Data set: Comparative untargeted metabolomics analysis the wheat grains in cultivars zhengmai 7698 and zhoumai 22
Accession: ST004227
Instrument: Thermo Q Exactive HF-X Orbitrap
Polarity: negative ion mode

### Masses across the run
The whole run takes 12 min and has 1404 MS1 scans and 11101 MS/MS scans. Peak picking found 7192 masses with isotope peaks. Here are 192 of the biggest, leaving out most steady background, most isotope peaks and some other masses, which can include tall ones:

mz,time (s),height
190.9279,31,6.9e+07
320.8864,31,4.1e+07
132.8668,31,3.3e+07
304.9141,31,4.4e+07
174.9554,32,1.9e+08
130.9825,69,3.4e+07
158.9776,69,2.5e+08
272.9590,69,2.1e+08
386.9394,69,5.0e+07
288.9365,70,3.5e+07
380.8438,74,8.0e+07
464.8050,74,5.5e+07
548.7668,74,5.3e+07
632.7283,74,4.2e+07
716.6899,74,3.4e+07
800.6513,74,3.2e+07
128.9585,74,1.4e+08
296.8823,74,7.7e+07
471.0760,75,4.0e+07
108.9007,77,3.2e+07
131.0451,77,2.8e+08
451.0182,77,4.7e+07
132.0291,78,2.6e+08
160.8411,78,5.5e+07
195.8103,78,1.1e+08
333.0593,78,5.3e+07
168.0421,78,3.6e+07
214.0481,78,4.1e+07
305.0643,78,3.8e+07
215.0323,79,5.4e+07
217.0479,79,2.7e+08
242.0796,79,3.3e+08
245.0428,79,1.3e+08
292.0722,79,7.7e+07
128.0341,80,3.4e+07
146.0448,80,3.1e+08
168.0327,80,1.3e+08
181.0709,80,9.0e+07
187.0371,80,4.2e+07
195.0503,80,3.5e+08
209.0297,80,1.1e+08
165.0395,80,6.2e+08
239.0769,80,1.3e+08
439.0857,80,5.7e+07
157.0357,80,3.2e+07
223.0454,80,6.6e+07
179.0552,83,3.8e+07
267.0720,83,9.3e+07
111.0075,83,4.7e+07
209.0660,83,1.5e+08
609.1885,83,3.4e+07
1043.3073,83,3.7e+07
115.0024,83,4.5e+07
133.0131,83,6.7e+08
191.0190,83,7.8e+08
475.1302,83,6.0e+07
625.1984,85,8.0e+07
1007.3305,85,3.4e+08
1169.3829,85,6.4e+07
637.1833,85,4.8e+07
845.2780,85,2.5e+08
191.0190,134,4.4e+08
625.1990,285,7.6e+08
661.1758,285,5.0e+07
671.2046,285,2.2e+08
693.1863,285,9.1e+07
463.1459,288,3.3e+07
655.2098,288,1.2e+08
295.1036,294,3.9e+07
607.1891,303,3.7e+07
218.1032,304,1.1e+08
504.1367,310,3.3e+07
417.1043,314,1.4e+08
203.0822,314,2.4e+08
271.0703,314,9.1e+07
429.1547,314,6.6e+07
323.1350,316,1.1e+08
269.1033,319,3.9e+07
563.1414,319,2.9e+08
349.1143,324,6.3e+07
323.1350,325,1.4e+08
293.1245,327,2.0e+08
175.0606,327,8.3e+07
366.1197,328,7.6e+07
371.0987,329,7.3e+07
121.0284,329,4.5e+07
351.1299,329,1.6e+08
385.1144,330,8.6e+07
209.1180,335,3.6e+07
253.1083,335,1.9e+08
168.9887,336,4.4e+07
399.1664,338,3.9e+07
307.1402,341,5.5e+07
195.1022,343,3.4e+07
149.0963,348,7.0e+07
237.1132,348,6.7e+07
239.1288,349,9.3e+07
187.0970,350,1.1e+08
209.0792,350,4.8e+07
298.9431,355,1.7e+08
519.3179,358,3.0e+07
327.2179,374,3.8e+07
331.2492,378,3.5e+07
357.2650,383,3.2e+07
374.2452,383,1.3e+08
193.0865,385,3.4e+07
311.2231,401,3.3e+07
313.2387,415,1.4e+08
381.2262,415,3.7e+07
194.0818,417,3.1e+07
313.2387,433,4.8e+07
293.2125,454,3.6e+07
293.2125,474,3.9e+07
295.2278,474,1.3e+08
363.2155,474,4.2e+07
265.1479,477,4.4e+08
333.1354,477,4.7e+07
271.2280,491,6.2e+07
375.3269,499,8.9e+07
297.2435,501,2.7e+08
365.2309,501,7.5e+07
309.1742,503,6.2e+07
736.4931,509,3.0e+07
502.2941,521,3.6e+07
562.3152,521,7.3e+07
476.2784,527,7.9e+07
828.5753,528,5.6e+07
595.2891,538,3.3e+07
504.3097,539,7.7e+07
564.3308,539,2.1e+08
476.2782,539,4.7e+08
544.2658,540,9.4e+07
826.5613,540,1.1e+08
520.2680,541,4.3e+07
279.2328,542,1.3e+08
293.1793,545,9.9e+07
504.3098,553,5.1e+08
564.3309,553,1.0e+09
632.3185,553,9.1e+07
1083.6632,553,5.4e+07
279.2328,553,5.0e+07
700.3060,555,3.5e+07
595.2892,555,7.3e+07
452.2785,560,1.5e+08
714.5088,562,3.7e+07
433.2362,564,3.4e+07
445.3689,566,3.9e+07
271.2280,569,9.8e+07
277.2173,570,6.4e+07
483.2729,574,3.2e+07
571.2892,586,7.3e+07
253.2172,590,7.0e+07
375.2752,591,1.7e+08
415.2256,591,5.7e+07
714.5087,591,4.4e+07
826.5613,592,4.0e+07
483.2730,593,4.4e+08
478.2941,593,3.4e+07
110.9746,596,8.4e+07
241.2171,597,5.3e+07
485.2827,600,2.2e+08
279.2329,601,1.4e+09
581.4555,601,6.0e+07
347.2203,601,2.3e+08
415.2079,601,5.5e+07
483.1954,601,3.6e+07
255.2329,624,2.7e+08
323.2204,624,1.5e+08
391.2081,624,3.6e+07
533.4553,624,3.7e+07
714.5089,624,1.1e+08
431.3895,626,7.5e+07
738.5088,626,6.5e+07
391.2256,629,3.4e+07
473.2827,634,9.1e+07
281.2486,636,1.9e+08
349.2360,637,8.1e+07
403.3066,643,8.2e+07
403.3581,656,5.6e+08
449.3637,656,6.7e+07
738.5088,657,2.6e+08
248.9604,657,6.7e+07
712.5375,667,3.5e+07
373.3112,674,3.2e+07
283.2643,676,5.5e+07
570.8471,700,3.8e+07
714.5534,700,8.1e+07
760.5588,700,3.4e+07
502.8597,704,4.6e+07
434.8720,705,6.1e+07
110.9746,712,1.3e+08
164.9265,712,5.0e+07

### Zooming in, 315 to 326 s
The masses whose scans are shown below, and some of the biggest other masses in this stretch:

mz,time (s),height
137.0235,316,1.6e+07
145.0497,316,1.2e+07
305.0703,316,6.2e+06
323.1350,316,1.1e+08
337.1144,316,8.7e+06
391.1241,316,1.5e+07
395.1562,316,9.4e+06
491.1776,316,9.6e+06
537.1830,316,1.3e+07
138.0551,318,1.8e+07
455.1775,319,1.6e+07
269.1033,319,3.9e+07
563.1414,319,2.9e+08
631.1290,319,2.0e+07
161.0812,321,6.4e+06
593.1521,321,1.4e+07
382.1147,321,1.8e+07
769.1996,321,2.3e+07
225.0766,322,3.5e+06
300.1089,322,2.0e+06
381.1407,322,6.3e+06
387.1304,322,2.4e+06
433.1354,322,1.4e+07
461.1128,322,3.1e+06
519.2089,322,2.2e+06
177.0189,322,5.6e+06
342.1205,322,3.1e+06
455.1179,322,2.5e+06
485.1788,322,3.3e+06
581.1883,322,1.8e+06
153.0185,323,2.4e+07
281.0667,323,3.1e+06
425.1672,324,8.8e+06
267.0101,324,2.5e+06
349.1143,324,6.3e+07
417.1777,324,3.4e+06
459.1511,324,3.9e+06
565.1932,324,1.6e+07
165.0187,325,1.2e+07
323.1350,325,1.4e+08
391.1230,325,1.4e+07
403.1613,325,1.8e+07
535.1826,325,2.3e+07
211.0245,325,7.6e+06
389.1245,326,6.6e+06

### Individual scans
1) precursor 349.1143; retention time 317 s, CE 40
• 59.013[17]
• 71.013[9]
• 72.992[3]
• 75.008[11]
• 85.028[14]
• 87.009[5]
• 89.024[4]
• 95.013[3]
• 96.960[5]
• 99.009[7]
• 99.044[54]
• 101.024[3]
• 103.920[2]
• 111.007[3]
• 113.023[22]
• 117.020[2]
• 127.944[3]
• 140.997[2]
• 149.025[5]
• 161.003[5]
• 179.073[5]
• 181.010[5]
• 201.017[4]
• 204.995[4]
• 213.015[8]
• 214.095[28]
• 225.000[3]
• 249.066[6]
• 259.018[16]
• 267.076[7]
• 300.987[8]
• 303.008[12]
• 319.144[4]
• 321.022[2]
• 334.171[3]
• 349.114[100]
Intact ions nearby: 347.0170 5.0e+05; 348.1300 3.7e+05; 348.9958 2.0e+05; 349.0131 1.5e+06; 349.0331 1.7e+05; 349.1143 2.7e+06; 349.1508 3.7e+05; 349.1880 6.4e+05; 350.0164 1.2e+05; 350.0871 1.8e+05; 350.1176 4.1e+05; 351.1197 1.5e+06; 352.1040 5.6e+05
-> No confident match or formula. The spectrum may be mixed.

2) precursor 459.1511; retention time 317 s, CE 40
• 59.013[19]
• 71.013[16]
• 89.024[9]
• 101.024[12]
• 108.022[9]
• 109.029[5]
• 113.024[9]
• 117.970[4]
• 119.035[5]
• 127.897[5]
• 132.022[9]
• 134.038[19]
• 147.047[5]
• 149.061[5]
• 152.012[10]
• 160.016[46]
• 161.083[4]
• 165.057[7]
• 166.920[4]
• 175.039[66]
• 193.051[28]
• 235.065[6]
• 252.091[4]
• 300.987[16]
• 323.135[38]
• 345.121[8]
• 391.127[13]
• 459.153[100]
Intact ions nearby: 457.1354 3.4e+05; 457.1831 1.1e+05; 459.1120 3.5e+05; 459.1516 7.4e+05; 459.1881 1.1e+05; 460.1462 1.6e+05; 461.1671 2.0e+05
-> Unknown.

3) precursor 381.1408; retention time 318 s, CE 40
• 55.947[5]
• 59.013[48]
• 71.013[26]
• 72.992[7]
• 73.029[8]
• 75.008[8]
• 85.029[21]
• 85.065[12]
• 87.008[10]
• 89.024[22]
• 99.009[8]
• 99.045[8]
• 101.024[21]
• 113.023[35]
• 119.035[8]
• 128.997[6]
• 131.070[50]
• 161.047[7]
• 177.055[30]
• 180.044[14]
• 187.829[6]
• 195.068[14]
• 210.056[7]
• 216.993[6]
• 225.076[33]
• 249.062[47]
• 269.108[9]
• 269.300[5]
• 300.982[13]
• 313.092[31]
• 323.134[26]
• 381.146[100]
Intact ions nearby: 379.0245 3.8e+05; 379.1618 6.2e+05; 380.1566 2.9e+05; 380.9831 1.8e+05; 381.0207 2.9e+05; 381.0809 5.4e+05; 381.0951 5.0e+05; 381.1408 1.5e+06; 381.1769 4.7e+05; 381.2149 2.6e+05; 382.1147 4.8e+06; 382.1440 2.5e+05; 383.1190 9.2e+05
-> Formula candidates: C16H21N4O7- 0.10. The spectrum may be mixed.

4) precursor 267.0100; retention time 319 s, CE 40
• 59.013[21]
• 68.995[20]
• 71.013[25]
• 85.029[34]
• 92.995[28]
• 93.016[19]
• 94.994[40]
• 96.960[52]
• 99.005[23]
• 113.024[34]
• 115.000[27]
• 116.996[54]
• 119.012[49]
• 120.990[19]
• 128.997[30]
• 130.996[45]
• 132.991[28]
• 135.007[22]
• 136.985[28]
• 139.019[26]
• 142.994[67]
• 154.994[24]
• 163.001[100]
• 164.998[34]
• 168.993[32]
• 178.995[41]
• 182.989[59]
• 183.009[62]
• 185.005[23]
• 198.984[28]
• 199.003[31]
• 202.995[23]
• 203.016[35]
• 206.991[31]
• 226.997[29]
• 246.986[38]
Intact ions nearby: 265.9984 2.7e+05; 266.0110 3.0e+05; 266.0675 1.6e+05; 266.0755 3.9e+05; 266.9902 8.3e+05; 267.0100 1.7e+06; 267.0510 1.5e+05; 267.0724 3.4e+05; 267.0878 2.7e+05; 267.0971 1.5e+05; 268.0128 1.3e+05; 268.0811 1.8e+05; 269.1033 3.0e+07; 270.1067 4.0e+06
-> No confident match or formula. The spectrum may be mixed.

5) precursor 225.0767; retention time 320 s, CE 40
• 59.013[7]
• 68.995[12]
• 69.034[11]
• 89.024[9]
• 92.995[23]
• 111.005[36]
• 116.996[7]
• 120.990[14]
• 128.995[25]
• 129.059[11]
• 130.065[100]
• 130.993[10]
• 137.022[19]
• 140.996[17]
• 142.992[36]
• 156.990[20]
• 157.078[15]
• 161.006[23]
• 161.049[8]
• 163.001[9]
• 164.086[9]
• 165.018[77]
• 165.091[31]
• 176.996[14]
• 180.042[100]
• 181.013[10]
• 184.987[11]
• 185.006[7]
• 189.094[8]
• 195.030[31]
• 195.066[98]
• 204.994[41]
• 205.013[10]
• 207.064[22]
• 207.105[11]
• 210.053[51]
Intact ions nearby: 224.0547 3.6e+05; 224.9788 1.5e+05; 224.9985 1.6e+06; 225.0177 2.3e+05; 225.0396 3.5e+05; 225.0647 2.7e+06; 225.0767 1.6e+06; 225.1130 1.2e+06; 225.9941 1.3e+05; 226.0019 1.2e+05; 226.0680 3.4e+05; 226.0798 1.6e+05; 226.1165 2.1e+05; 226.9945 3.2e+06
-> Neutral losses: CH2O to 195.066. The spectrum may be mixed.

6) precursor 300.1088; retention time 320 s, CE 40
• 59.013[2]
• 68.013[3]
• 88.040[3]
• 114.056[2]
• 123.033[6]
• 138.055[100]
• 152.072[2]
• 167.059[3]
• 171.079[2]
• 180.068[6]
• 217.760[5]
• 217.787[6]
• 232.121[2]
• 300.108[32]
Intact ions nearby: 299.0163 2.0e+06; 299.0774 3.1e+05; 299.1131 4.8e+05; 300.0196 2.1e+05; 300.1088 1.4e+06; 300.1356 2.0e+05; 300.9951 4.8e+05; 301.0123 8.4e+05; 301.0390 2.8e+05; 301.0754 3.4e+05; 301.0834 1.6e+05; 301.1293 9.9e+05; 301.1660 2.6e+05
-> Neutral losses: C6H10O5 to 138.055.

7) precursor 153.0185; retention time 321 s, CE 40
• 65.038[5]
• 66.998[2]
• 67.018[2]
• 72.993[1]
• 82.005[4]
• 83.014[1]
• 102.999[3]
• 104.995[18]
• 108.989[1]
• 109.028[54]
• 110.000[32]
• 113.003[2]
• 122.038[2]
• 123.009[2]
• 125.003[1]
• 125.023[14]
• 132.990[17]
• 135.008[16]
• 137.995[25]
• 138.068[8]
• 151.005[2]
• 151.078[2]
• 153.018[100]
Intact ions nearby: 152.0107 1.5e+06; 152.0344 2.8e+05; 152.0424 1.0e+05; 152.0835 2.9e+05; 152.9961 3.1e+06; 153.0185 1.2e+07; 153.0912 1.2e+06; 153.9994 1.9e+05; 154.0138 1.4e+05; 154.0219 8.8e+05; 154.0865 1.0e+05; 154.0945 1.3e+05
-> Ion C7H5O4-, likely [M-H]- of C7H6O4; structure open. Confidence 0.88.
Fragment ions:
  m/z 65.038 C5H5- loss of C2O4
  m/z 109.028 C6H5O2- loss of CO2
  m/z 125.023 C6H5O3- loss of CO
  m/z 153.018 C7H5O4- (precursor)
Structure candidates for C7H6O4 [M-H]-, most likely first:
  neopatulin, O=C1C=C2COC(O)C=C2O1 (0.09)
  2-methoxy-7,8-dioxabicyclo[4.2.0]octa-1(6),2,4-trien-3-ol, COc1c(O)ccc2ooc12 (0.06)
  3,4,5-trihydroxycyclohepta-2,4,6-trien-1-one, O=c1ccc(O)c(O)c(O)c1 (0.04)
  none of these (0.81)

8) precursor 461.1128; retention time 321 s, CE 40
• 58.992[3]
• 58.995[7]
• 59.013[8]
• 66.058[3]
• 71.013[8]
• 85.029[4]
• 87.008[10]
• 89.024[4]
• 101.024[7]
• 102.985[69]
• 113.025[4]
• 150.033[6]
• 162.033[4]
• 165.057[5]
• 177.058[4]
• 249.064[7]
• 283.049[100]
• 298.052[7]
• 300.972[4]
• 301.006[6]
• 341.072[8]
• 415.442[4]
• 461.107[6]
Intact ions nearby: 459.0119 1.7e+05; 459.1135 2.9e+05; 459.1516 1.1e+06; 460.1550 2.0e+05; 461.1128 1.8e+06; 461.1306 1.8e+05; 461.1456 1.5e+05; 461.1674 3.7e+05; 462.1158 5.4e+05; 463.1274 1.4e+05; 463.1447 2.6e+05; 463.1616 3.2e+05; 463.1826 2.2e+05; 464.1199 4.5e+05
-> Best ion formula, uncertain: C19H25O11S-. This ion alone may not settle the call.

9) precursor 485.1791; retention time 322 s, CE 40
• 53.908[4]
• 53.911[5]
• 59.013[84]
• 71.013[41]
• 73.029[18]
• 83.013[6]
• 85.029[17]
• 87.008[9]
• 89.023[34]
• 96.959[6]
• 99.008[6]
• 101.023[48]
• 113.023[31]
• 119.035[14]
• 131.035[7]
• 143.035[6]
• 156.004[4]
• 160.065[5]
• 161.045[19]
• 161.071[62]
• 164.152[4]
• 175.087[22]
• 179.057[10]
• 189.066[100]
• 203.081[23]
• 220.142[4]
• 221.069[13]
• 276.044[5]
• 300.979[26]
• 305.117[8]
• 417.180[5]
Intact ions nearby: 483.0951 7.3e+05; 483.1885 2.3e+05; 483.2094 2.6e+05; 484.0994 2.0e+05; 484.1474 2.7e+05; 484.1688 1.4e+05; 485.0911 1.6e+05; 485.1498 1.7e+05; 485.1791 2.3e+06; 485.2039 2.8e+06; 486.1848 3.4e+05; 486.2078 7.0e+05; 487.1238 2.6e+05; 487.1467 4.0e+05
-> Neutral losses: C12H20O10 to 161.071. The spectrum may be mixed.

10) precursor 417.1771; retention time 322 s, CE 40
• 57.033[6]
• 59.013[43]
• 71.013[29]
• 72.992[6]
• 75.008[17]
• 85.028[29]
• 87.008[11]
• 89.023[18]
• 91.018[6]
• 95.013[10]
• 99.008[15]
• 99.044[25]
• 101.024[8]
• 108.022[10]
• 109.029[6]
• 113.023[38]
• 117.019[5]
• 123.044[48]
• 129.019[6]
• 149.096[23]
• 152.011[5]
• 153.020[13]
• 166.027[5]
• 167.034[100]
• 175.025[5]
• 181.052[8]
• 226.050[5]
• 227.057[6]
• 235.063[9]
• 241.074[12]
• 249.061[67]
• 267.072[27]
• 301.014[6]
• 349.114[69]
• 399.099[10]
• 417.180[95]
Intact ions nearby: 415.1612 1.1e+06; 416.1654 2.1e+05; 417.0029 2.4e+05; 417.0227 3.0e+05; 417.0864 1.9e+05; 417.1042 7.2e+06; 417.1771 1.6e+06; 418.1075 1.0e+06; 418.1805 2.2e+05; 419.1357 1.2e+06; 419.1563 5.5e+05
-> Best ion formula, uncertain: C19H29O10-. This ion alone may not settle the call. Confidence 0.84. The spectrum may be mixed.
Fragment ions:
  m/z 57.033 C3H5O-
  m/z 59.013 C2H3O2-
  m/z 71.013 C3H3O2-
  m/z 72.992 C2HO3-
  m/z 75.008 C2H3O3-
  m/z 85.028 C4H5O2-
  m/z 87.008 C3H3O3-
  m/z 89.023 C3H5O3-
  m/z 95.013 C5H3O2-
  m/z 99.008 C4H3O3-
  m/z 99.044 C5H7O2-
  m/z 101.024 C4H5O3-
  m/z 109.029 C6H5O2-
  m/z 113.023 C5H5O3-
  m/z 117.019 C4H5O4-
  m/z 123.044 C7H7O2-
  m/z 129.019 C5H5O4-
  m/z 149.096 C10H13O-
  m/z 167.034 C8H7O4-

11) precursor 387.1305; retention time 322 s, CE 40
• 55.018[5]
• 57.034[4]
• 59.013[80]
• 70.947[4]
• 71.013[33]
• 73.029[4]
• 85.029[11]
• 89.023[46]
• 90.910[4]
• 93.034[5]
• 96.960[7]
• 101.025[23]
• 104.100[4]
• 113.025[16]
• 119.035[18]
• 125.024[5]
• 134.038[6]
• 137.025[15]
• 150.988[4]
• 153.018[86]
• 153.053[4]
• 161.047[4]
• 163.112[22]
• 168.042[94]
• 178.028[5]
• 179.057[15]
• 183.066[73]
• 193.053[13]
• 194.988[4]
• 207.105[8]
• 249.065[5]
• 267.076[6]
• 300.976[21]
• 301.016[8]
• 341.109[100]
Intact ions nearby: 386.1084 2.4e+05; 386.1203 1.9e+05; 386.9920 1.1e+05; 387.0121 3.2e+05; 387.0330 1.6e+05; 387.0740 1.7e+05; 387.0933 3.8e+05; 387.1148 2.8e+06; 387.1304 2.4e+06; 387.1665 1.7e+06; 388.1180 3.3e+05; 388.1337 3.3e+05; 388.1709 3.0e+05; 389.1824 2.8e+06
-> The ion is C17H23O10-. Confidence 1.00. The spectrum may be mixed.
Fragment ions:
  m/z 55.018 C3H3O-
  m/z 59.013 C2H3O2-
  m/z 71.013 C3H3O2-
  m/z 85.029 C4H5O2-
  m/z 89.023 C3H5O3-
  m/z 93.034 C6H5O-
  m/z 101.025 C4H5O3-
  m/z 125.024 C6H5O3-
  m/z 153.018 C7H5O4-
  m/z 163.112 C11H15O-
  m/z 168.042 C8H8O4-•
  m/z 183.066 C9H11O4-
  m/z 301.016 C11H9O10- loss of C6H14

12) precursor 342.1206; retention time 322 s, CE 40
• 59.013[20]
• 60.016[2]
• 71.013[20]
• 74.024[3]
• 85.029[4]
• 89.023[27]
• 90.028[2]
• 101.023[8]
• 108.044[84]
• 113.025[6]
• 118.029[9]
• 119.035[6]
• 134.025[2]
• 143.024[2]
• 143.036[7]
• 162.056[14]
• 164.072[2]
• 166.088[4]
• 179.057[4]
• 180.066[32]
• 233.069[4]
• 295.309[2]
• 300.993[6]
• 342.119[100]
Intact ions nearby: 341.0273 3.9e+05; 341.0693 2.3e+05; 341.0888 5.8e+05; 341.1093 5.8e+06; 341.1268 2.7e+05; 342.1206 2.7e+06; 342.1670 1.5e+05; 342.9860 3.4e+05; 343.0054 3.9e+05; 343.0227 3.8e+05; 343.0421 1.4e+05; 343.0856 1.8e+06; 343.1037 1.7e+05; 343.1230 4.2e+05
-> Neutral losses: C6H10O5 to 180.066, C6H12O6 to 162.056.

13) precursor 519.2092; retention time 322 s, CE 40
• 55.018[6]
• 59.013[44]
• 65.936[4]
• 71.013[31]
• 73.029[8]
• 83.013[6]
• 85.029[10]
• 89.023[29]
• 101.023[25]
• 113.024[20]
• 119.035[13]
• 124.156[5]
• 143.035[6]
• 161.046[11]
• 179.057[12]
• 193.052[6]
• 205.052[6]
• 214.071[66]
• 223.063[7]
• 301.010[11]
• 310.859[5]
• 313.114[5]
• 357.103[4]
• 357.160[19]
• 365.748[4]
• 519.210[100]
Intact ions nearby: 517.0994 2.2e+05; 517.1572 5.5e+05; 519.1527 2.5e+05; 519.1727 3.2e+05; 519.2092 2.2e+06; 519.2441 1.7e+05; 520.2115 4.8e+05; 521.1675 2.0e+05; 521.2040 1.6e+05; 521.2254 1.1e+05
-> Unknown.

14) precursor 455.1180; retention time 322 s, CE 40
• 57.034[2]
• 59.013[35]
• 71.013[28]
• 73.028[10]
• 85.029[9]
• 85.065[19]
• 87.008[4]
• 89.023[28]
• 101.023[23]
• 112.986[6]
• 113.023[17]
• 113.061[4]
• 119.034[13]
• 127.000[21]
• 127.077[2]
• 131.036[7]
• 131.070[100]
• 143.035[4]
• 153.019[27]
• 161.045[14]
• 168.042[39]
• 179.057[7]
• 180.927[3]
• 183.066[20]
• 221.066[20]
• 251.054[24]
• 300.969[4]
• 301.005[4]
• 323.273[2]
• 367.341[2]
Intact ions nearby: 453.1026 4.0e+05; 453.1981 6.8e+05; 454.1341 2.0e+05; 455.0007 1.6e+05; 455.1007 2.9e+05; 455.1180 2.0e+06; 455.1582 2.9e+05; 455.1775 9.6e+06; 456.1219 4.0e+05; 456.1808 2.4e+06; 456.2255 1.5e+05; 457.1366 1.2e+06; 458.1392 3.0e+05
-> Elutes with scan 11, and together they fit one molecule, C17H24O10, as [M-H]- there and [M-H+HCOONa]- here. So this ion is probably C18H24NaO12-.
Fragment ions:
  m/z 59.013 C2H3O2-
  m/z 71.013 C3H3O2-
  m/z 73.028 C3H5O2-
  m/z 85.029 C4H5O2-
  m/z 85.065 C5H9O-
  m/z 89.023 C3H5O3-
  m/z 101.023 C4H5O3-
  m/z 113.023 C5H5O3-
  m/z 119.034 C4H7O4-
  m/z 127.000 C3H4NaO4-
  m/z 131.070 C6H11O3-
  m/z 153.019 C7H5O4-
  m/z 161.045 C6H9O5-
  m/z 168.042 C8H8O4-•
  m/z 221.066 C8H13O7-
  m/z 251.054 C12H11O6-

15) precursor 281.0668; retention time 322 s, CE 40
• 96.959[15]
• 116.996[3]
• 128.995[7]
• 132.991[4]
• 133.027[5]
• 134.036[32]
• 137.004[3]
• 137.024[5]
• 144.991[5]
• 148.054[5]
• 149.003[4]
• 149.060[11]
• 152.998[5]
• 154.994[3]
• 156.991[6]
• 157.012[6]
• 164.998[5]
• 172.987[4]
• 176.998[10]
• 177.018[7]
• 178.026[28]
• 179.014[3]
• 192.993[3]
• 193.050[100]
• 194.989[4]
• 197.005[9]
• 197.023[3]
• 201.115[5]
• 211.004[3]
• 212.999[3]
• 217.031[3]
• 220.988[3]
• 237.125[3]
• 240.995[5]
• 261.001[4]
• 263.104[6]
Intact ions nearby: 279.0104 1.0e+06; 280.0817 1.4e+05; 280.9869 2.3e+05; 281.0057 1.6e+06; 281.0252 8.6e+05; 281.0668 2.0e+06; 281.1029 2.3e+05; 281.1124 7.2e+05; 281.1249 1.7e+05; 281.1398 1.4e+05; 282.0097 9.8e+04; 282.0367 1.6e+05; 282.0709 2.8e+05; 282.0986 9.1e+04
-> The ion is C13H13O7-. Confidence 1.00.
Fragment ions:
  m/z 134.036 C8H6O2-•
  m/z 149.060 C9H9O2-
  m/z 177.018 C9H5O4-
  m/z 178.026 C9H6O4-•
  m/z 193.050 C10H9O4- loss of C3H4O3

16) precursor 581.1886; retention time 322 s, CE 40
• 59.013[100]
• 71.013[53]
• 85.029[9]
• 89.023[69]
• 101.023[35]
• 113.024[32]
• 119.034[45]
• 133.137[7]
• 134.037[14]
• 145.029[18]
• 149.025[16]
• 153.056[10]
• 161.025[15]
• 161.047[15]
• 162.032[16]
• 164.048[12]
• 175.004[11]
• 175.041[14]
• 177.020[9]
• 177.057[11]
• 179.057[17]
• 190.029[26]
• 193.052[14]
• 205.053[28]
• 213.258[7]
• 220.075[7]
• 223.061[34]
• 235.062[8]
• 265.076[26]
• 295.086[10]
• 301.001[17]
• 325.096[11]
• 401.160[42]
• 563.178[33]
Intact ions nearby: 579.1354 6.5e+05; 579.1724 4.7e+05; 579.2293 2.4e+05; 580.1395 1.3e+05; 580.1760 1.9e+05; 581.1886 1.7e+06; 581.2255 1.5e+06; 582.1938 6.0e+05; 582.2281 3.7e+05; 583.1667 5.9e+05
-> The ion is C27H33O14-. This scan alone may not settle the call.

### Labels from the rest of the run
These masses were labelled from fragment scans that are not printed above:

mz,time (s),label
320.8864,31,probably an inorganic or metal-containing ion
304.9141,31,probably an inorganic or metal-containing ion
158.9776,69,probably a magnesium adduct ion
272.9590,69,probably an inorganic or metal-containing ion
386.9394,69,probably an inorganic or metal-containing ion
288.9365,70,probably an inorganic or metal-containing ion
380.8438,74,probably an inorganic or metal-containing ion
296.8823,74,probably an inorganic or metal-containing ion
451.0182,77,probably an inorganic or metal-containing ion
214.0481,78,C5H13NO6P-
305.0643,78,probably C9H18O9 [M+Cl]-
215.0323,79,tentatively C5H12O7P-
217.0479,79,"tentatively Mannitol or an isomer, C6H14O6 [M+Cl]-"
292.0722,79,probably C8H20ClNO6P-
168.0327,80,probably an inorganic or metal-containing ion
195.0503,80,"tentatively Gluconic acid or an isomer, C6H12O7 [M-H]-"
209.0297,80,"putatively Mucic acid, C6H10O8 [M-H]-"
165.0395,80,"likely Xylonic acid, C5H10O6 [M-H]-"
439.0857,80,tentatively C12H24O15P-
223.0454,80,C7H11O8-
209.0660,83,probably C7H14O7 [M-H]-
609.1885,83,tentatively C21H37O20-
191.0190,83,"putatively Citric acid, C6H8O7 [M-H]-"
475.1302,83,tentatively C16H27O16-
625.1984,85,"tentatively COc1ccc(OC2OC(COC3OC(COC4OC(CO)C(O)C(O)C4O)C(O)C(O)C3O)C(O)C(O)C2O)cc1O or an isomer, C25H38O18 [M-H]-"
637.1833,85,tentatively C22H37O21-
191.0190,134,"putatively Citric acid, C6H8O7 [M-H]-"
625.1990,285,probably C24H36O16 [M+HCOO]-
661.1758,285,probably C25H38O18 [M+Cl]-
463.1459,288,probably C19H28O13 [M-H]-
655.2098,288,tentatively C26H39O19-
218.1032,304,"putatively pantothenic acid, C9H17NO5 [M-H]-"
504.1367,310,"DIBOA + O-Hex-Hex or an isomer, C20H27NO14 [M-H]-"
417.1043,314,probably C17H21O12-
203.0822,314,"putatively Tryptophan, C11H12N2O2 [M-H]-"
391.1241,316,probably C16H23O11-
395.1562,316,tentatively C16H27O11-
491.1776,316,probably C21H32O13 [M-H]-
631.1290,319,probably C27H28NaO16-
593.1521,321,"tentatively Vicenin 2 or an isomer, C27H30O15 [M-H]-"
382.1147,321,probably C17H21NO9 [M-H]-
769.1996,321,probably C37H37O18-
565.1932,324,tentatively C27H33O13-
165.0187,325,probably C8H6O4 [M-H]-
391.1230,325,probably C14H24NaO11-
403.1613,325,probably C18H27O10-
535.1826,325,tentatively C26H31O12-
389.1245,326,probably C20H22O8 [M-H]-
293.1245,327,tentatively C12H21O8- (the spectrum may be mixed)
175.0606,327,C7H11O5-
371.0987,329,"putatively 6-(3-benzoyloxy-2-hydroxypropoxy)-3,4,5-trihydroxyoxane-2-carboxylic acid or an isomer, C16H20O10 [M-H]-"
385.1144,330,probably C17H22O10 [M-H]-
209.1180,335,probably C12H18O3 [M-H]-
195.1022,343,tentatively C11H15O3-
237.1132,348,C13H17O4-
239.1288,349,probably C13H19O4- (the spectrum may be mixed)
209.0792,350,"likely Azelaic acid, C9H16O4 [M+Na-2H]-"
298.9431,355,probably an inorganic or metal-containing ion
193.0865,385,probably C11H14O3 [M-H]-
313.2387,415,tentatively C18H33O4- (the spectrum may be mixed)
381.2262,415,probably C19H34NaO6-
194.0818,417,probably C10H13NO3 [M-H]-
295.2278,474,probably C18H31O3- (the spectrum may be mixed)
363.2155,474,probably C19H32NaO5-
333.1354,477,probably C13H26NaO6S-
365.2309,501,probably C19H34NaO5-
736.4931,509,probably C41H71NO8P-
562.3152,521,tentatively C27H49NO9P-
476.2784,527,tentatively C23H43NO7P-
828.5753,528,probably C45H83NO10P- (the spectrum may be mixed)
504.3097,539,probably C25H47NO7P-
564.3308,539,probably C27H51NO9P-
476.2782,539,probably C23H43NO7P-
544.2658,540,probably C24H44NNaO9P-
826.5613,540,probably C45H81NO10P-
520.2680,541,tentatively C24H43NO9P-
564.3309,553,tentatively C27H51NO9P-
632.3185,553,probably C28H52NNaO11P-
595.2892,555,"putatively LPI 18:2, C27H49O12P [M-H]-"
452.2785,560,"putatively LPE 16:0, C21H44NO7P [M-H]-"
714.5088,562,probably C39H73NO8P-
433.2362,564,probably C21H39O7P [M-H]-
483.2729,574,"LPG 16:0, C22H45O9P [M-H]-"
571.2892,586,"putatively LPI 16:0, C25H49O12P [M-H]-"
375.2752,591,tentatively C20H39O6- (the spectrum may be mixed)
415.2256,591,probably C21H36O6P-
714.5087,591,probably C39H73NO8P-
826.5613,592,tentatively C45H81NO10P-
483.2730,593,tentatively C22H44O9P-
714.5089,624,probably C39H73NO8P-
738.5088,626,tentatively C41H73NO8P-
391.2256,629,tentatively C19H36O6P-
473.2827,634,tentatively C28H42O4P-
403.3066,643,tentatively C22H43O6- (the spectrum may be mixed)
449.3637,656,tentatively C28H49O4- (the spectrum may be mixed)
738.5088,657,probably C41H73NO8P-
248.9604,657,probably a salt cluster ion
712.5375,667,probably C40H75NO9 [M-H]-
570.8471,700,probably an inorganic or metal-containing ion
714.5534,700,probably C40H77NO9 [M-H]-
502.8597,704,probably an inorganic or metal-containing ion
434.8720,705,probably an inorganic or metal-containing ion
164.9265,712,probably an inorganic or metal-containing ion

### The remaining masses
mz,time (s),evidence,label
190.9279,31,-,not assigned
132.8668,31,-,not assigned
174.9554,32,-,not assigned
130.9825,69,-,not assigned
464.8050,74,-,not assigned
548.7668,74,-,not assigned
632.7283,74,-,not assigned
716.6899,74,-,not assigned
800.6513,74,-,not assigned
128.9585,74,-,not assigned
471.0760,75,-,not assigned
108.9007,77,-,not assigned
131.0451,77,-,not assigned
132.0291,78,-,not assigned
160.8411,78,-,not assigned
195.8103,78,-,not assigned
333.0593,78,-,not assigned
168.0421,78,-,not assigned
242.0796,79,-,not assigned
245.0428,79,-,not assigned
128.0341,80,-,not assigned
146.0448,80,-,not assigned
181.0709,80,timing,probably [M-H]- of the molecule that gives 217.0479 (tentatively Mannitol or an isomer)
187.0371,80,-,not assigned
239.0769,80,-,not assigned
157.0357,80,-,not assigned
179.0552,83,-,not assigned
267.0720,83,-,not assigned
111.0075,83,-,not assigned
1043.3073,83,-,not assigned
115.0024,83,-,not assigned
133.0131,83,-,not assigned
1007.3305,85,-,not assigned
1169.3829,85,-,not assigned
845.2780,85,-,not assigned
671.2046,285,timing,probably [M+HCOO]- of the molecule that gives 661.1758 (C25H38O18)
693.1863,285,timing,probably [M+HCOO+HCOONa]- of the molecule that gives 625.1990 (C24H36O16)
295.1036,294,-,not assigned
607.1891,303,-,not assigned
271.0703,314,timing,probably [M-H+HCOONa]- of the molecule that gives 203.0822 (putatively Tryptophan)
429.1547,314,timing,probably [2M+Na-2H]- of the molecule that gives 203.0822 (putatively Tryptophan)
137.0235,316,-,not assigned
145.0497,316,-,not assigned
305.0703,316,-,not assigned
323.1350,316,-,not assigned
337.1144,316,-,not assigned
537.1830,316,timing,probably [M+HCOO]- of the molecule that gives 491.1776 (C21H32O13)
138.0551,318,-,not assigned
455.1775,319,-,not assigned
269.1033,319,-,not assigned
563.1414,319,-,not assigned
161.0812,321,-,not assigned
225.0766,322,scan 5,not assigned
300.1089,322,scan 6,not assigned
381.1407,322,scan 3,not assigned
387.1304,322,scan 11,"C17H23O10- (the spectrum may be mixed), which with 433.1354 and 455.1179 fits [M-H]- of C17H24O10"
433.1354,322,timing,probably [M+HCOO]- of the molecule that gives 387.1304 (C17H24O10)
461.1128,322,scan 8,tentatively C19H25O11S-
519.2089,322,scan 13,not assigned
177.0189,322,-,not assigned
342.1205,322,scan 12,not assigned
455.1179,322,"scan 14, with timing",probably [M-H+HCOONa]- of the molecule that gives 387.1304 (C17H24O10)
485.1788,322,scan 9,not assigned
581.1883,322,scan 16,probably C27H33O14-
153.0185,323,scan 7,probably C7H6O4 [M-H]-
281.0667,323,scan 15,C13H13O7-
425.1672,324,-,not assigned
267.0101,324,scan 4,not assigned
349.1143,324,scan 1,not assigned
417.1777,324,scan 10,tentatively C19H29O10- (the spectrum may be mixed)
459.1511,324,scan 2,not assigned
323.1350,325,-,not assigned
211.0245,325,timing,probably [M+HCOO]- of the molecule that gives 165.0187 (C8H6O4)
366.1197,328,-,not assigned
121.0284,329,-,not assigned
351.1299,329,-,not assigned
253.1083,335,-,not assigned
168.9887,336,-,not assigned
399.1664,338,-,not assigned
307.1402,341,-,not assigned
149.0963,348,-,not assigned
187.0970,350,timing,probably [M-H]- of the molecule that gives 209.0792 (likely Azelaic acid)
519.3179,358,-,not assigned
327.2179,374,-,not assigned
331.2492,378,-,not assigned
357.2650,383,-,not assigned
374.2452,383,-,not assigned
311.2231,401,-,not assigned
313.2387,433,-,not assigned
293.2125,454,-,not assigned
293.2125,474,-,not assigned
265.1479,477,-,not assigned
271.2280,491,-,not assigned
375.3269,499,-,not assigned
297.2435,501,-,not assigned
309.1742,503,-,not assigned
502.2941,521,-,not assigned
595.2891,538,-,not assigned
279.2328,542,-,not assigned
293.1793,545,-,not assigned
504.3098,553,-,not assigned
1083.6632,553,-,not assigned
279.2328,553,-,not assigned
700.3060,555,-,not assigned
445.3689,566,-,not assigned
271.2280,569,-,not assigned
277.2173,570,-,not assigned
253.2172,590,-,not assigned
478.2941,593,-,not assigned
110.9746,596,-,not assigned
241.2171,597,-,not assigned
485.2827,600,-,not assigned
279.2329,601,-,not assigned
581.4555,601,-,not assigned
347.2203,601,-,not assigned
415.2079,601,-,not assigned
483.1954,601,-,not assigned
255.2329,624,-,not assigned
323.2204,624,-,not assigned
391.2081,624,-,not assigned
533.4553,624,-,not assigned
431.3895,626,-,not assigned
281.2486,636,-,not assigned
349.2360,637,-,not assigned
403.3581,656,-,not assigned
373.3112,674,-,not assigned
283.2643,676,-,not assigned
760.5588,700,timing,probably [M+HCOO]- of the molecule that gives 714.5534 (C40H77NO9)
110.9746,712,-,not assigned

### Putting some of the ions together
- At 79 s, 2 masses probably come from one molecule, tentatively Mannitol or an isomer (C6H14O6): 217.0479 [M+Cl]- and 181.0709 [M-H]-.
- At 285 s, 2 masses probably come from one molecule, C24H36O16: 625.1990 [M+HCOO]- and 693.1863 [M+HCOO+HCOONa]-.
- At 285 s, 2 masses probably come from one molecule, C25H38O18: 661.1758 [M+Cl]- and 671.2046 [M+HCOO]-.
- At 314 s, 3 masses probably come from one molecule, putatively Tryptophan (C11H12N2O2): 203.0822 [M-H]-, 271.0703 [M-H+HCOONa]- and 429.1547 [2M+Na-2H]-.
- At 316 s, 2 masses probably come from one molecule, C21H32O13: 491.1776 [M-H]- and 537.1830 [M+HCOO]-.
- At 322 s, 3 masses probably come from one molecule, C17H24O10: 387.1304 [M-H]-, 433.1354 [M+HCOO]- and 455.1179 [M-H+HCOONa]-.
- At 325 s, 2 masses probably come from one molecule, C8H6O4: 165.0187 [M-H]- and 211.0245 [M+HCOO]-.
- At 350 s, 2 masses probably come from one molecule, likely Azelaic acid (C9H16O4): 209.0792 [M+Na-2H]- and 187.0970 [M-H]-.
- At 700 s, 2 masses probably come from one molecule, C40H77NO9: 714.5534 [M-H]- and 760.5588 [M+HCOO]-.